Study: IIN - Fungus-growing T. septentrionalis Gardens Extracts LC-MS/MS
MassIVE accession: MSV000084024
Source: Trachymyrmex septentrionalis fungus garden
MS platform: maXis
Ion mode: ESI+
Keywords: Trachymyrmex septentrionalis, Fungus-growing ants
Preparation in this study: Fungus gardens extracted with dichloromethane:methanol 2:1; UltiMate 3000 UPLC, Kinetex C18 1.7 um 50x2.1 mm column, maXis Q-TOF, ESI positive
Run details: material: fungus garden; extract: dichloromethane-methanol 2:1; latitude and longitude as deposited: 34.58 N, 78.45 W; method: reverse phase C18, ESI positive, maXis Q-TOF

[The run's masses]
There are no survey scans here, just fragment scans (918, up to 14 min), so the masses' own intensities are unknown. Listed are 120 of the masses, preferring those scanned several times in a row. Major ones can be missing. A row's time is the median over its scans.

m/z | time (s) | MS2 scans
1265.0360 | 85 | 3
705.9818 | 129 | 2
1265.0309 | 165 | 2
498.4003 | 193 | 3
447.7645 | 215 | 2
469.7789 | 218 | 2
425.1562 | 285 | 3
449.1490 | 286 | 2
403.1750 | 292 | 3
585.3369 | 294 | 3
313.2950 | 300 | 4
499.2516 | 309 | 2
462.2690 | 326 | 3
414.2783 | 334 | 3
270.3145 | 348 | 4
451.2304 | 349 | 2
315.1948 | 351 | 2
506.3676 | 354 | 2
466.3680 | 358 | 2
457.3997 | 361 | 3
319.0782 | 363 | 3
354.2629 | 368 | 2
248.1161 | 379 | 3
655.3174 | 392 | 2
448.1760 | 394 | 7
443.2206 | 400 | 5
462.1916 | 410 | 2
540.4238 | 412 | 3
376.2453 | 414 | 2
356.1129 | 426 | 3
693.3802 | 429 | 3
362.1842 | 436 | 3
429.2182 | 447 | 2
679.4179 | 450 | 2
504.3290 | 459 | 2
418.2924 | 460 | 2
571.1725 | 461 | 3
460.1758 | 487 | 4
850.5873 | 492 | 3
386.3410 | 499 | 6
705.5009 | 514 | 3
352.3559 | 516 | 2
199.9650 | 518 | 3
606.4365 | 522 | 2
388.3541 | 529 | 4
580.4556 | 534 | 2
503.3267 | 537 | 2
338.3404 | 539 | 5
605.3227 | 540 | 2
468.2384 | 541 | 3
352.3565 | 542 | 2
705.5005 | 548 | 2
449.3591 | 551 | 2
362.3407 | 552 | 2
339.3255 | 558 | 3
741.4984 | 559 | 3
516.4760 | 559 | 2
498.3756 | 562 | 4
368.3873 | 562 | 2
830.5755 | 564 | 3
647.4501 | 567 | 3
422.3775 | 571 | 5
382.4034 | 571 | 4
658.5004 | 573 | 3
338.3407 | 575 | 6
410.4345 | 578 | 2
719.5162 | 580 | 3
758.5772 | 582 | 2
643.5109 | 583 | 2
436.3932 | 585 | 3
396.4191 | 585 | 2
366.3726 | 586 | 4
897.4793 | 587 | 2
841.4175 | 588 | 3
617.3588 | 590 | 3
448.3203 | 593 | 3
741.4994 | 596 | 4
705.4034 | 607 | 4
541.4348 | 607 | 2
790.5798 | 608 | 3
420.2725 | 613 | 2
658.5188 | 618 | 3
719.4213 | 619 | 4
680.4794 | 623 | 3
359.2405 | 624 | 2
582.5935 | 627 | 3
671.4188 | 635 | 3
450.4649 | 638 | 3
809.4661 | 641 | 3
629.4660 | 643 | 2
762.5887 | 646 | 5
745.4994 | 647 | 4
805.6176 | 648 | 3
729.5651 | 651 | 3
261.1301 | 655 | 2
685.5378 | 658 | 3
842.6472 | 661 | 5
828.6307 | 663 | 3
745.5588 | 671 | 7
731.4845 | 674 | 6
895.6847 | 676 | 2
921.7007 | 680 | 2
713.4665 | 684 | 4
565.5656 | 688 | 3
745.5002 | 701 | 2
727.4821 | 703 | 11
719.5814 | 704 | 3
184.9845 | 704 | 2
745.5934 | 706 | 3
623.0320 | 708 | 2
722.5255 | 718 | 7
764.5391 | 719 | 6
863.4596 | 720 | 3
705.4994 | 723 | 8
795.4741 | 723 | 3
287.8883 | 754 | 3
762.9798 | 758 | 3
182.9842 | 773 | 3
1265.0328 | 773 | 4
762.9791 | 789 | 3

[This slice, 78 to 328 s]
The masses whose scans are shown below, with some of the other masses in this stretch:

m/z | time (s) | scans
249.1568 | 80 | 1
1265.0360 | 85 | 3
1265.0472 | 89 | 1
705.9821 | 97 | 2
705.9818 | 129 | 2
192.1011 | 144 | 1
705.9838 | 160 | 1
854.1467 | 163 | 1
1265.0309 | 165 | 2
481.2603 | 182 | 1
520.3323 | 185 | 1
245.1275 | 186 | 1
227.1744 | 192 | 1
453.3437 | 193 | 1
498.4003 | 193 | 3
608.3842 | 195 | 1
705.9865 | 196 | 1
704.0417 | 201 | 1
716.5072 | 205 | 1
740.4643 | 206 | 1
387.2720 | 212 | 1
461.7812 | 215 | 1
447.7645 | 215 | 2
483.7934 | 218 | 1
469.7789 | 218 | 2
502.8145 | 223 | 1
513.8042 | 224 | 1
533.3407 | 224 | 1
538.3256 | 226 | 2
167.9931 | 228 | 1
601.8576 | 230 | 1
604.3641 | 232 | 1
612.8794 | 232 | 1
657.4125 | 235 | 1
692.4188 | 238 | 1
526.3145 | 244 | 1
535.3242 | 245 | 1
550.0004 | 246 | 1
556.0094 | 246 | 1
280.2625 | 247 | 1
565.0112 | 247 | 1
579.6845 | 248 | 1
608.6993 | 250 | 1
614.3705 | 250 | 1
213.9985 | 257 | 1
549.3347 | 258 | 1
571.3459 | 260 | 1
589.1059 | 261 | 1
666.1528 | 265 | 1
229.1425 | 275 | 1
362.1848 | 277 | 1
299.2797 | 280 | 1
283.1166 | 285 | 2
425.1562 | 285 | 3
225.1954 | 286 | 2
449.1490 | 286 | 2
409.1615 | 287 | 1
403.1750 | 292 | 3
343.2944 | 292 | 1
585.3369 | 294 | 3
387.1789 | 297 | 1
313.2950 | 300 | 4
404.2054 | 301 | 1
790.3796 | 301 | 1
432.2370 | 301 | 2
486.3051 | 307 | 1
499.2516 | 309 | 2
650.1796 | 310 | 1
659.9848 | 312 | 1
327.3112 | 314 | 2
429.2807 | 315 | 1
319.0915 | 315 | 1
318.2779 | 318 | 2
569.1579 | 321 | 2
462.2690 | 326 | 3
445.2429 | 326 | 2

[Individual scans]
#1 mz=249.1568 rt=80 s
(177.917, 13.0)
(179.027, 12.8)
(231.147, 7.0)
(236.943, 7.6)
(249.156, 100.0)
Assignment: Composition C12H22N2NaO2+; not identified further. Another ion of the same compound would help confirm this.

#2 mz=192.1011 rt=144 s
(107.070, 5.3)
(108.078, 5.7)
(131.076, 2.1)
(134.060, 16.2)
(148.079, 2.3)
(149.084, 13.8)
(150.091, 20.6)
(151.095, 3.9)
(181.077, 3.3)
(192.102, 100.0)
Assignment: Composition C11H14NO2+; not identified further. (p = 0.97). Likely class: Pyridines and derivatives. A better scan would help confirm this.
Assigned peaks: 192.102 C11H14NO2+ (precursor) | 150.091 C9H12NO+ loss of C2H2O | 134.060 C8H8NO+ loss of C3H6O

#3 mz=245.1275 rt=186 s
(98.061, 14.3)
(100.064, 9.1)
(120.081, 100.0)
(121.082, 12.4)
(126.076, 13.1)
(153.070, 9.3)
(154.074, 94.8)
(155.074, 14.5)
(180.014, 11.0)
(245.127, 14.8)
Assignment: Ion C14H17N2O2+, likely [M+H]+ of C14H16N2O2; structure open. (p = 0.91).
Assigned peaks: 245.127 C14H17N2O2+ (precursor) | 153.070 C12H9+ loss of C2H8N2O2 | 120.081 C8H10N+ | 98.061 C5H8NO+
Candidates for C14H16N2O2 [M+H]+, with the chance of each: cyclo(L-Phe-D-Pro), O=C1NC(Cc2ccccc2)C(=O)N2CCCC12 (0.34) | other (0.66)

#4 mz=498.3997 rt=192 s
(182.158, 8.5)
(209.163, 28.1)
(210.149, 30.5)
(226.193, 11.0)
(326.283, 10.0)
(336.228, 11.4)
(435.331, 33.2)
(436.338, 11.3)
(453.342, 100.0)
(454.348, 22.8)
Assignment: Ion formula probably C25H56NO8+. This spectrum alone may not be enough to confirm it. (p = 0.69).
Assigned peaks: 453.342 C23H49O8+ loss of C2H7N | 435.331 C23H47O7+ | 210.149 C12H20NO2+

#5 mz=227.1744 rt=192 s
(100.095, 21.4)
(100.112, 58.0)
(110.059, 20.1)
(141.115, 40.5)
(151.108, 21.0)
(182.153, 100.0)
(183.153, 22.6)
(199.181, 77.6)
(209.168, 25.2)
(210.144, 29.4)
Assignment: Ion C12H23N2O2+, likely [M+H]+ of C12H22N2O2; structure open. (p = 0.72).
Assigned peaks: 199.181 C11H23N2O+ loss of CO | 182.153 C11H20NO+ loss of CH3NO | 110.059 C6H8NO+ | 100.112 C6H14N+

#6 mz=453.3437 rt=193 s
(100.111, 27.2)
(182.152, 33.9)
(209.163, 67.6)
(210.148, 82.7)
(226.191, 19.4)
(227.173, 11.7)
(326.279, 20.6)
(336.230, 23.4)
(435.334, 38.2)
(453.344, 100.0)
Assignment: Elutes with scan 5, and together they fit one molecule, C12H22N2O2, as [M+H]+ there and [2M+H]+ here. That would make the ion C24H45N4O4+.
Assigned peaks: 453.344 C24H45N4O4+ (precursor) | 435.334 C24H43N4O3+ loss of H2O | 336.230 C18H30N3O3+ | 326.279 C18H36N3O2+ | 227.173 C12H23N2O2+ | 226.191 C12H24N3O+ | 210.148 C12H20NO2+ | 209.163 C12H21N2O+ | 100.111 C6H14N+

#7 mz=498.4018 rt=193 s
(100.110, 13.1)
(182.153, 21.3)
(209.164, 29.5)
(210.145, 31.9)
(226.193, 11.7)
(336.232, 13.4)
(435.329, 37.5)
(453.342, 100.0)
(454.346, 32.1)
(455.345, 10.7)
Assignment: Ion formula probably C25H56NO8+. This spectrum alone may not be enough to confirm it. (p = 0.56).
Assigned peaks: 453.342 C23H49O8+ loss of C2H7N | 435.329 C23H47O7+ | 182.153 C11H20NO+

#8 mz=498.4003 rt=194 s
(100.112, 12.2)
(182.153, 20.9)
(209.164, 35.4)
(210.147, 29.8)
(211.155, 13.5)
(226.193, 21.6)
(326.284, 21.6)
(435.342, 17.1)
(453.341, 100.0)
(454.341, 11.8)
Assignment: Ion formula probably C25H56NO8+. This spectrum alone may not be enough to confirm it. (p = 0.67).
Assigned peaks: 454.341 C22H48NO8+ loss of C3H8 | 453.341 C23H49O8+ loss of C2H7N | 210.147 C12H20NO2+ | 182.153 C11H20NO+

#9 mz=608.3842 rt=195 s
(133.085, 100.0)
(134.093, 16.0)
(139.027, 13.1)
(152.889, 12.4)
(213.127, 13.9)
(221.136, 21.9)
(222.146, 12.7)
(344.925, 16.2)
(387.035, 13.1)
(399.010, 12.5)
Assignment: [M+NH4]+ of C26H54O14, probably HO-PEG13-OH, OCCOCCOCCOCCOCCOCCOCCOCCOCCOCCOCCOCCOCCO. (p = 0.83).
Assigned peaks: 221.136 C10H21O5+ | 213.127 C15H17O+ | 133.085 C6H13O3+
Candidates for C26H54O14 [M+NH4]+, with the chance of each: HO-PEG13-OH, OCCOCCOCCOCCOCCOCCOCCOCCOCCOCCOCCOCCOCCO (0.83) | other (0.17)

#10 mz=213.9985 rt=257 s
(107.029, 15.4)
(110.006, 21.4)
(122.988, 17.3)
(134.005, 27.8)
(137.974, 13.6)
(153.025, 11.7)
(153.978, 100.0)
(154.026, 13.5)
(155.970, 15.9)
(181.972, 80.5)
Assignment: [M+H]+ of C8H7NO2S2; best candidate, uncertain: methyl 1,3-benzothiazole-2-sulfinate, COS(=O)c1nc2ccccc2s1. (p = 0.58).
Assigned peaks: 181.972 C7H4NOS2+ loss of CH4O | 153.978 C6H4NS2+ loss of C2H4O2 | 134.005 C7H4NS+ loss of CH4O2S | 110.006 C5H4NS+
Candidates for C8H7NO2S2 [M+H]+, with the chance of each: methyl 1,3-benzothiazole-2-sulfinate, COS(=O)c1nc2ccccc2s1 (0.58) | COC(=O)c1ccsc1N=CC=S (0.04) | other (0.38)

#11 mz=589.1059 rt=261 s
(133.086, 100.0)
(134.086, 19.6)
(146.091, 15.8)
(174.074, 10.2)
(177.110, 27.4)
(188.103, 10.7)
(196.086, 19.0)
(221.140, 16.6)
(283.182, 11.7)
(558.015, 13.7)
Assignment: Low-mass fragments fit 146.091 C5H12N3O2+. No confident formula. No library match.

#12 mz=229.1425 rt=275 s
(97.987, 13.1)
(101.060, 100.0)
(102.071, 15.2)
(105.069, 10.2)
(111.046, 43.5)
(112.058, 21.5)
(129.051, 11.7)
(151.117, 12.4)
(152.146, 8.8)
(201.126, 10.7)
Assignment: Ion formula probably C12H21O4+. Much of the strong signal is not assigned to this ion.

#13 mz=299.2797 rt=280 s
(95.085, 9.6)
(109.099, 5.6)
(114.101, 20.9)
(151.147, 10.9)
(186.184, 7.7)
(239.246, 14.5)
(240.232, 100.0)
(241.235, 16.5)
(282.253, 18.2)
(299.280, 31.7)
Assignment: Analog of 1-(4-aminobutyl)guanidine dodecanoic acid (CCCCCCCCCCCC(=O)NCCCCN=C(N)N); mass difference -14.0157, -CH2. So [M+H]+ of C16H34N4O. Reads as one CH2 fewer (demethylated form or lower homolog). The link is tentative.
Assigned peaks: 299.280 C16H35N4O+ (precursor) | 282.253 C16H32N3O+ loss of NH3 | 240.232 C15H30NO+ loss of CH5N3 | 114.101 C5H12N3+ | 95.085 C7H11+

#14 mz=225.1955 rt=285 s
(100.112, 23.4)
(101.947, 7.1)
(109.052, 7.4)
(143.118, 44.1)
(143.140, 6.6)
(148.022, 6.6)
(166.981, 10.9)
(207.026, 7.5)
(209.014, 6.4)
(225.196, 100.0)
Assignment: [M+H]+ of C13H24N2O, probably Dicyclohexylurea, O=C(NC1CCCCC1)NC1CCCCC1. (p = 0.84). Likely class: Organic carbonic acids and derivatives.
Assigned peaks: 225.196 C13H25N2O+ (precursor) | 143.118 C7H15N2O+ loss of C6H10 | 100.112 C6H14N+
Candidates for C13H24N2O [M+H]+, with the chance of each: Dicyclohexylurea, O=C(NC1CCCCC1)NC1CCCCC1 (0.84) | other (0.16)

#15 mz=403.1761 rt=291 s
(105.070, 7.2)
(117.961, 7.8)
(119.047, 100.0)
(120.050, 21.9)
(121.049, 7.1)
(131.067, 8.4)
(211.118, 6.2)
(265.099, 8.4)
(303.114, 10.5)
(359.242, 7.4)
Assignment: Composition C22H27O7+; not identified further. A better scan would help confirm this. Much of the strong signal is not assigned to this ion.

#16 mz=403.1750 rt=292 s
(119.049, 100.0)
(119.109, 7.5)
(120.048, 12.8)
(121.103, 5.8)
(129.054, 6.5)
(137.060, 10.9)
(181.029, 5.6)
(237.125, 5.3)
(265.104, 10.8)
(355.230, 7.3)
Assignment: Composition C22H27O7+; not identified further. (p = 0.93).
Assigned peaks: 137.060 C8H9O2+ | 129.054 C6H9O3+ | 119.049 C8H7O+

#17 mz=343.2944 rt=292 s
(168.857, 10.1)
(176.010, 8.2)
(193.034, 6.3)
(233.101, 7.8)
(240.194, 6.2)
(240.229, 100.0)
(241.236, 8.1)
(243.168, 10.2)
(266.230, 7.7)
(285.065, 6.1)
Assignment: Ion formula probably C19H39N2O3+. Much of the strong signal is not assigned to this ion.

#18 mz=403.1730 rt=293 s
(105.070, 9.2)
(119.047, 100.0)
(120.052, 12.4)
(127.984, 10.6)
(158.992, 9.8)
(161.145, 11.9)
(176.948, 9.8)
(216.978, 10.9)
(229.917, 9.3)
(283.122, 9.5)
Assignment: Composition C22H27O7+; not identified further. A better scan would help confirm this. Much of the strong signal is not assigned to this ion.

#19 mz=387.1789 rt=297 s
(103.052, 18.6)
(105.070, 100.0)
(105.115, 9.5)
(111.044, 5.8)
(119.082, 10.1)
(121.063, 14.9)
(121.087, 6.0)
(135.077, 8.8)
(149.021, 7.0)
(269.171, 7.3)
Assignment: Ion C22H27O6+, likely [M+H]+ of C22H26O6; structure open. A better scan would help confirm this. (p = 0.86).
Assigned peaks: 121.087 C5H13O3+ | 111.044 C6H7O2+ | 105.070 C8H9+
Candidates for C22H26O6 [M+H]+, with the chance of each: Cc1ccc(C2OC3COC(c4ccc(C)cc4)OC3C(C(O)CO)O2)cc1 (0.46) | Cc1ccc(C2OCC(C3OC(c4ccc(C)cc4)OC3C(O)CO)O2)cc1 (0.05) | Cc1ccc(C2OCC(C(O)C(O)C3COC(c4ccc(C)cc4)O3)O2)cc1 (0.03) | other (0.46)

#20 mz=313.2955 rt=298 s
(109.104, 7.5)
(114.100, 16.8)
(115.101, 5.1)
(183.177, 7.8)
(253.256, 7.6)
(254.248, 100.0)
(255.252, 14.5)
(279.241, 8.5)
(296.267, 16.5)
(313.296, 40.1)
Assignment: Ion C17H37N4O+, likely [M+H]+ of C17H36N4O; structure open. A better scan would help confirm this. (p = 0.78).
Assigned peaks: 313.296 C17H37N4O+ (precursor) | 254.248 C16H32NO+ loss of CH5N3
Candidates for C17H36N4O [M+H]+, with the chance of each: 1-(4-aminobutyl)guanidine dodecanoic acid, CCCCCCCCCCCC(=O)NCCCCN=C(N)N (0.26) | 5-(diaminomethylideneamino)-N-undecylpentanamide, CCCCCCCCCCCNC(=O)CCCCN=C(N)N (0.03) | other (0.71)

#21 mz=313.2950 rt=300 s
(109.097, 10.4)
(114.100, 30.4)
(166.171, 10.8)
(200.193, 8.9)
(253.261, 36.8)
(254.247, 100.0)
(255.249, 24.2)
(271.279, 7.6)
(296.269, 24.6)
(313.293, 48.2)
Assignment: Ion C17H37N4O+, likely [M+H]+ of C17H36N4O; structure open. A better scan would help confirm this. (p = 0.78).
Assigned peaks: 313.293 C17H37N4O+ (precursor) | 296.269 C17H34N3O+ loss of NH3 | 254.247 C16H32NO+ loss of CH5N3
Candidates for C17H36N4O [M+H]+, with the chance of each: 1-(4-aminobutyl)guanidine dodecanoic acid, CCCCCCCCCCCC(=O)NCCCCN=C(N)N (0.26) | 5-(diaminomethylideneamino)-N-undecylpentanamide, CCCCCCCCCCCNC(=O)CCCCN=C(N)N (0.03) | other (0.71)

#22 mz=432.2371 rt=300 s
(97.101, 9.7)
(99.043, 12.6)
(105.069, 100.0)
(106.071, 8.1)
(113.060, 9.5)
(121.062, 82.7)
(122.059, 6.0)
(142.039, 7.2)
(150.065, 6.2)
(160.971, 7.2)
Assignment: Ion formula probably C24H34NO6+. (p = 0.58).
Assigned peaks: 122.059 C7H8NO+ | 113.060 C6H9O2+ | 105.069 C8H9+ | 99.043 C5H7O2+ | 97.101 C7H13+

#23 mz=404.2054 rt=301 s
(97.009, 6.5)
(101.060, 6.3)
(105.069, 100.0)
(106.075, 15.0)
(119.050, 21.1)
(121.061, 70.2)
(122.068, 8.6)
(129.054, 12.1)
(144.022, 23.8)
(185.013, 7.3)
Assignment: Elutes with scan 19, and together they fit one molecule, C22H26O6, as [M+H]+ there and [M+NH4]+ here. That would make the ion C22H30NO6+.
Assigned peaks: 129.054 C6H9O3+ | 119.050 C8H7O+ | 105.069 C8H9+ | 101.060 C5H9O2+
Candidates for C22H26O6 [M+NH4]+, with the chance of each: Cc1ccc(C2OC3COC(c4ccc(C)cc4)OC3C(C(O)CO)O2)cc1 (0.28) | Cc1ccc(C2OCC(C3OC(c4ccc(C)cc4)OC3C(O)CO)O2)cc1 (0.09) | Cc1ccc(C2OCC(C(O)C(O)C3COC(c4ccc(C)cc4)O3)O2)cc1 (0.08) | Cc1ccc(COC2OC3COC(c4ccc(C)cc4)OC3C(O)C2O)cc1 (0.06) | CC1(c2ccccc2)OC2COC(C)(c3ccccc3)OC2C(C(O)CO)O1 (0.04) | other (0.45)

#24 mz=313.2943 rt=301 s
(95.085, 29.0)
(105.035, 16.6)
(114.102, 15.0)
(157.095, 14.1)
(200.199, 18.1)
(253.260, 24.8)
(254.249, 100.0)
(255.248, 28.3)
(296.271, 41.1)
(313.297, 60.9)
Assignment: Ion C17H37N4O+, likely [M+H]+ of C17H36N4O; structure open. (p = 0.84).
Assigned peaks: 313.297 C17H37N4O+ (precursor) | 296.271 C17H34N3O+ loss of NH3 | 254.249 C16H32NO+ loss of CH5N3 | 114.102 C5H12N3+ | 95.085 C7H11+

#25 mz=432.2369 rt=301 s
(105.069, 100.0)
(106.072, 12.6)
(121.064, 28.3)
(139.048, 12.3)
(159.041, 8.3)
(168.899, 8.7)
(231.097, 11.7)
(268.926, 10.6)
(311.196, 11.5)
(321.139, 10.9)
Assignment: Ion C24H34NO6+, likely [M+NH4]+ of C24H30O6; structure open. A better scan would help confirm this. (p = 0.92).
Assigned peaks: 121.064 C8H9O+ | 105.069 C8H9+

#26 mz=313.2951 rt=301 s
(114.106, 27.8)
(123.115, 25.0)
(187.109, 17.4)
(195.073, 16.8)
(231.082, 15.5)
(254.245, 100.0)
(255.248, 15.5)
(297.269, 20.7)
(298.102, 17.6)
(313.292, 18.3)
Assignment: Ion formula probably C17H37N4O+. A better scan would help confirm this. Much of the strong signal is not assigned to this ion.

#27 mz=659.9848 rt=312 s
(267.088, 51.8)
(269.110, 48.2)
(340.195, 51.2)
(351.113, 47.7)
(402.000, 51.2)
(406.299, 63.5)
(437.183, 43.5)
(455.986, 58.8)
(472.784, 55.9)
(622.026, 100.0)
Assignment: No confident formula. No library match.

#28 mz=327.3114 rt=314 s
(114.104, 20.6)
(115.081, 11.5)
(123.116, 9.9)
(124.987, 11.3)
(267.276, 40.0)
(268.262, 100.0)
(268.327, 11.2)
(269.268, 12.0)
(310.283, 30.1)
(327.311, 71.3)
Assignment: Ion C18H39N4O+, likely [M+H]+ of C18H38N4O; structure open. A better scan would help confirm this. (p = 0.92).
Assigned peaks: 327.311 C18H39N4O+ (precursor) | 310.283 C18H36N3O+ loss of NH3 | 268.262 C17H34NO+ loss of CH5N3 | 123.116 C9H15+
Candidates for C18H38N4O [M+H]+, with the chance of each: N-[4-(diaminomethylideneamino)butyl]tridecanamide, CCCCCCCCCCCCC(=O)NCCCCNC(=N)N (in silico) (0.10) | other (0.90)

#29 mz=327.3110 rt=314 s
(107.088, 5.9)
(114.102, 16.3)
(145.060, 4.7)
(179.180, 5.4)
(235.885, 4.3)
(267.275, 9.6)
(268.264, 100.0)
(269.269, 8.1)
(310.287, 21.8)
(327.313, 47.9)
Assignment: Ion C18H39N4O+, likely [M+H]+ of C18H38N4O; structure open. (p = 0.94).
Assigned peaks: 327.313 C18H39N4O+ (precursor) | 310.287 C18H36N3O+ loss of NH3 | 268.264 C17H34NO+ loss of CH5N3 | 179.180 C13H23+ | 114.102 C5H12N3+
Candidates for C18H38N4O [M+H]+, with the chance of each: N-[4-(diaminomethylideneamino)butyl]tridecanamide, CCCCCCCCCCCCC(=O)NCCCCNC(=N)N (in silico) (0.11) | other (0.89)

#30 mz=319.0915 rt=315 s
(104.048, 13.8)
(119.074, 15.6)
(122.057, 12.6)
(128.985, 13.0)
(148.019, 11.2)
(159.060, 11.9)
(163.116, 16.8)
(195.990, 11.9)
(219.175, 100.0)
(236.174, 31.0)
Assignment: Ion formula probably C18H16NaO4+. Another ion of the same compound would help confirm this. Much of the strong signal is not assigned to this ion.

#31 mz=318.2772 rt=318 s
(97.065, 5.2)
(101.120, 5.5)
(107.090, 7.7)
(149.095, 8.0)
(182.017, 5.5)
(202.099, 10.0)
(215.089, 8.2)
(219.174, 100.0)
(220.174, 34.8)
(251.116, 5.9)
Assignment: Ion formula probably C21H36NO+. (p = 0.69).
Assigned peaks: 219.174 C15H23O+ loss of C6H13N | 149.095 C10H13O+ | 97.065 C6H9O+

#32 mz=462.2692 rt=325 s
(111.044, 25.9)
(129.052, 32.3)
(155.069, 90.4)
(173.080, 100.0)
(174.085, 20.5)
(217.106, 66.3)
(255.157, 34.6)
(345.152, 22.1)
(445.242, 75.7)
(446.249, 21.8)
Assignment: Ion formula probably C22H40NO9+. (p = 0.65).
Assigned peaks: 445.242 C22H37O9+ loss of NH3 | 345.152 C16H25O8+ | 255.157 C14H23O4+ | 217.106 C10H17O5+ | 173.080 C8H13O4+ | 155.069 C8H11O3+ | 111.044 C6H7O2+

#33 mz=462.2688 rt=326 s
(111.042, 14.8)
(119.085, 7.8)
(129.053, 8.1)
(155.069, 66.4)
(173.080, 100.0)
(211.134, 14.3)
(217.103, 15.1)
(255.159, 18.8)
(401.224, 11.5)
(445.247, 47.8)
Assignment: Ion formula probably C22H40NO9+. (p = 0.65).
Assigned peaks: 255.159 C14H23O4+ | 217.103 C17H13+ | 211.134 C12H19O3+ | 173.080 C8H13O4+ | 155.069 C8H11O3+ | 129.053 C6H9O3+ | 119.085 C9H11+

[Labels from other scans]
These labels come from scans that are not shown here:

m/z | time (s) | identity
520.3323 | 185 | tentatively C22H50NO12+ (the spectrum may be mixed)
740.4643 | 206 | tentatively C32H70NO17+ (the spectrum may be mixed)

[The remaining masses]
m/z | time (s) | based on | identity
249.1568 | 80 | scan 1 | probably C12H22N2NaO2+
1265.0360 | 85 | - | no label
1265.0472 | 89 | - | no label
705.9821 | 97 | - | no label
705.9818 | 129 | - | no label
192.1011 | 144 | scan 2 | probably C11H14NO2+
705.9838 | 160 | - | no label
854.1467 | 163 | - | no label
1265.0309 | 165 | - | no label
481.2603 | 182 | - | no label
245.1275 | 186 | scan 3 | probably C14H16N2O2 [M+H]+
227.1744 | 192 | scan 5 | probably C12H22N2O2 [M+H]+
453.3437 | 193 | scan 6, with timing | probably [2M+H]+ of the molecule that gives 227.1744 (C12H22N2O2)
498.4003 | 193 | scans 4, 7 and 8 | tentatively C25H56NO8+
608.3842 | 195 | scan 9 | likely HO-PEG13-OH, C26H54O14 [M+NH4]+, usually a lab contaminant
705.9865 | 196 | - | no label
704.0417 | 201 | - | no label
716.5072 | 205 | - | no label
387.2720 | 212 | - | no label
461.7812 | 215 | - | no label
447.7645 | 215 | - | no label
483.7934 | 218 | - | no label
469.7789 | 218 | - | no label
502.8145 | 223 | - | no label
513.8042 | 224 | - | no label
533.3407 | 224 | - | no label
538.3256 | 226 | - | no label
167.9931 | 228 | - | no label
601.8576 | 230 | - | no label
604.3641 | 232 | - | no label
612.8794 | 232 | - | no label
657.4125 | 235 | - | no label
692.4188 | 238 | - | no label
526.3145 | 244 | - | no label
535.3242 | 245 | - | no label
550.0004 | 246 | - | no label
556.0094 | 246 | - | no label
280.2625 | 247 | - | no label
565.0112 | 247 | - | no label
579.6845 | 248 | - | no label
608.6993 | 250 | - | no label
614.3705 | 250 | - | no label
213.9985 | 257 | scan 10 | tentatively methyl 1,3-benzothiazole-2-sulfinate, C8H7NO2S2 [M+H]+, usually a lab contaminant
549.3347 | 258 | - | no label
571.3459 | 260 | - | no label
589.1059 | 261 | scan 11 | no label
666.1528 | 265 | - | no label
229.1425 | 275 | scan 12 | tentatively C12H21O4+ (the spectrum may be mixed)
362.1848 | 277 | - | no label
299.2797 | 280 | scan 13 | probably C16H34N4O [M+H]+
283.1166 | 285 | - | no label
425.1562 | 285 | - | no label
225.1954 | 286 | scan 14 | likely Dicyclohexylurea, C13H24N2O [M+H]+, usually a lab contaminant
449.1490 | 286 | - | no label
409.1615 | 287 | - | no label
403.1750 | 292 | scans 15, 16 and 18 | probably C22H27O7+ (the spectrum may be mixed)
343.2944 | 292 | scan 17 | tentatively C19H39N2O3+ (the spectrum may be mixed)
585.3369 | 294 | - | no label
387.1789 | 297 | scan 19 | probably C22H26O6 [M+H]+
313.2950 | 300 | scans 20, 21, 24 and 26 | probably C17H36N4O [M+H]+
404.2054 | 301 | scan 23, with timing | probably [M+NH4]+ of the molecule that gives 387.1789 (C22H26O6)
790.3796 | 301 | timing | probably [2M+NH4]+ of the molecule that gives 387.1789 (C22H26O6)
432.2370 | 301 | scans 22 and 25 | probably C24H30O6 [M+NH4]+
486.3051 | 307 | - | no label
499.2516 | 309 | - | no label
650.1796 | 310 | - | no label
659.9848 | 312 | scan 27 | no label
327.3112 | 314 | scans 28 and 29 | probably C18H38N4O [M+H]+
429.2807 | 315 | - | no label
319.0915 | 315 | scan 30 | tentatively C18H16NaO4+ (the spectrum may be mixed)
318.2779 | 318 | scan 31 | tentatively C21H36NO+
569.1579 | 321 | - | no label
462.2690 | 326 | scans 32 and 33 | tentatively C22H40NO9+
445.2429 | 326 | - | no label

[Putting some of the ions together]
- At 192 s, 2 masses probably come from one molecule, C12H22N2O2: 227.1744 [M+H]+ and 453.3437 [2M+H]+.
- At 297 s, 3 masses probably come from one molecule, C22H26O6: 387.1789 [M+H]+, 404.2054 [M+NH4]+ and 790.3796 [2M+NH4]+.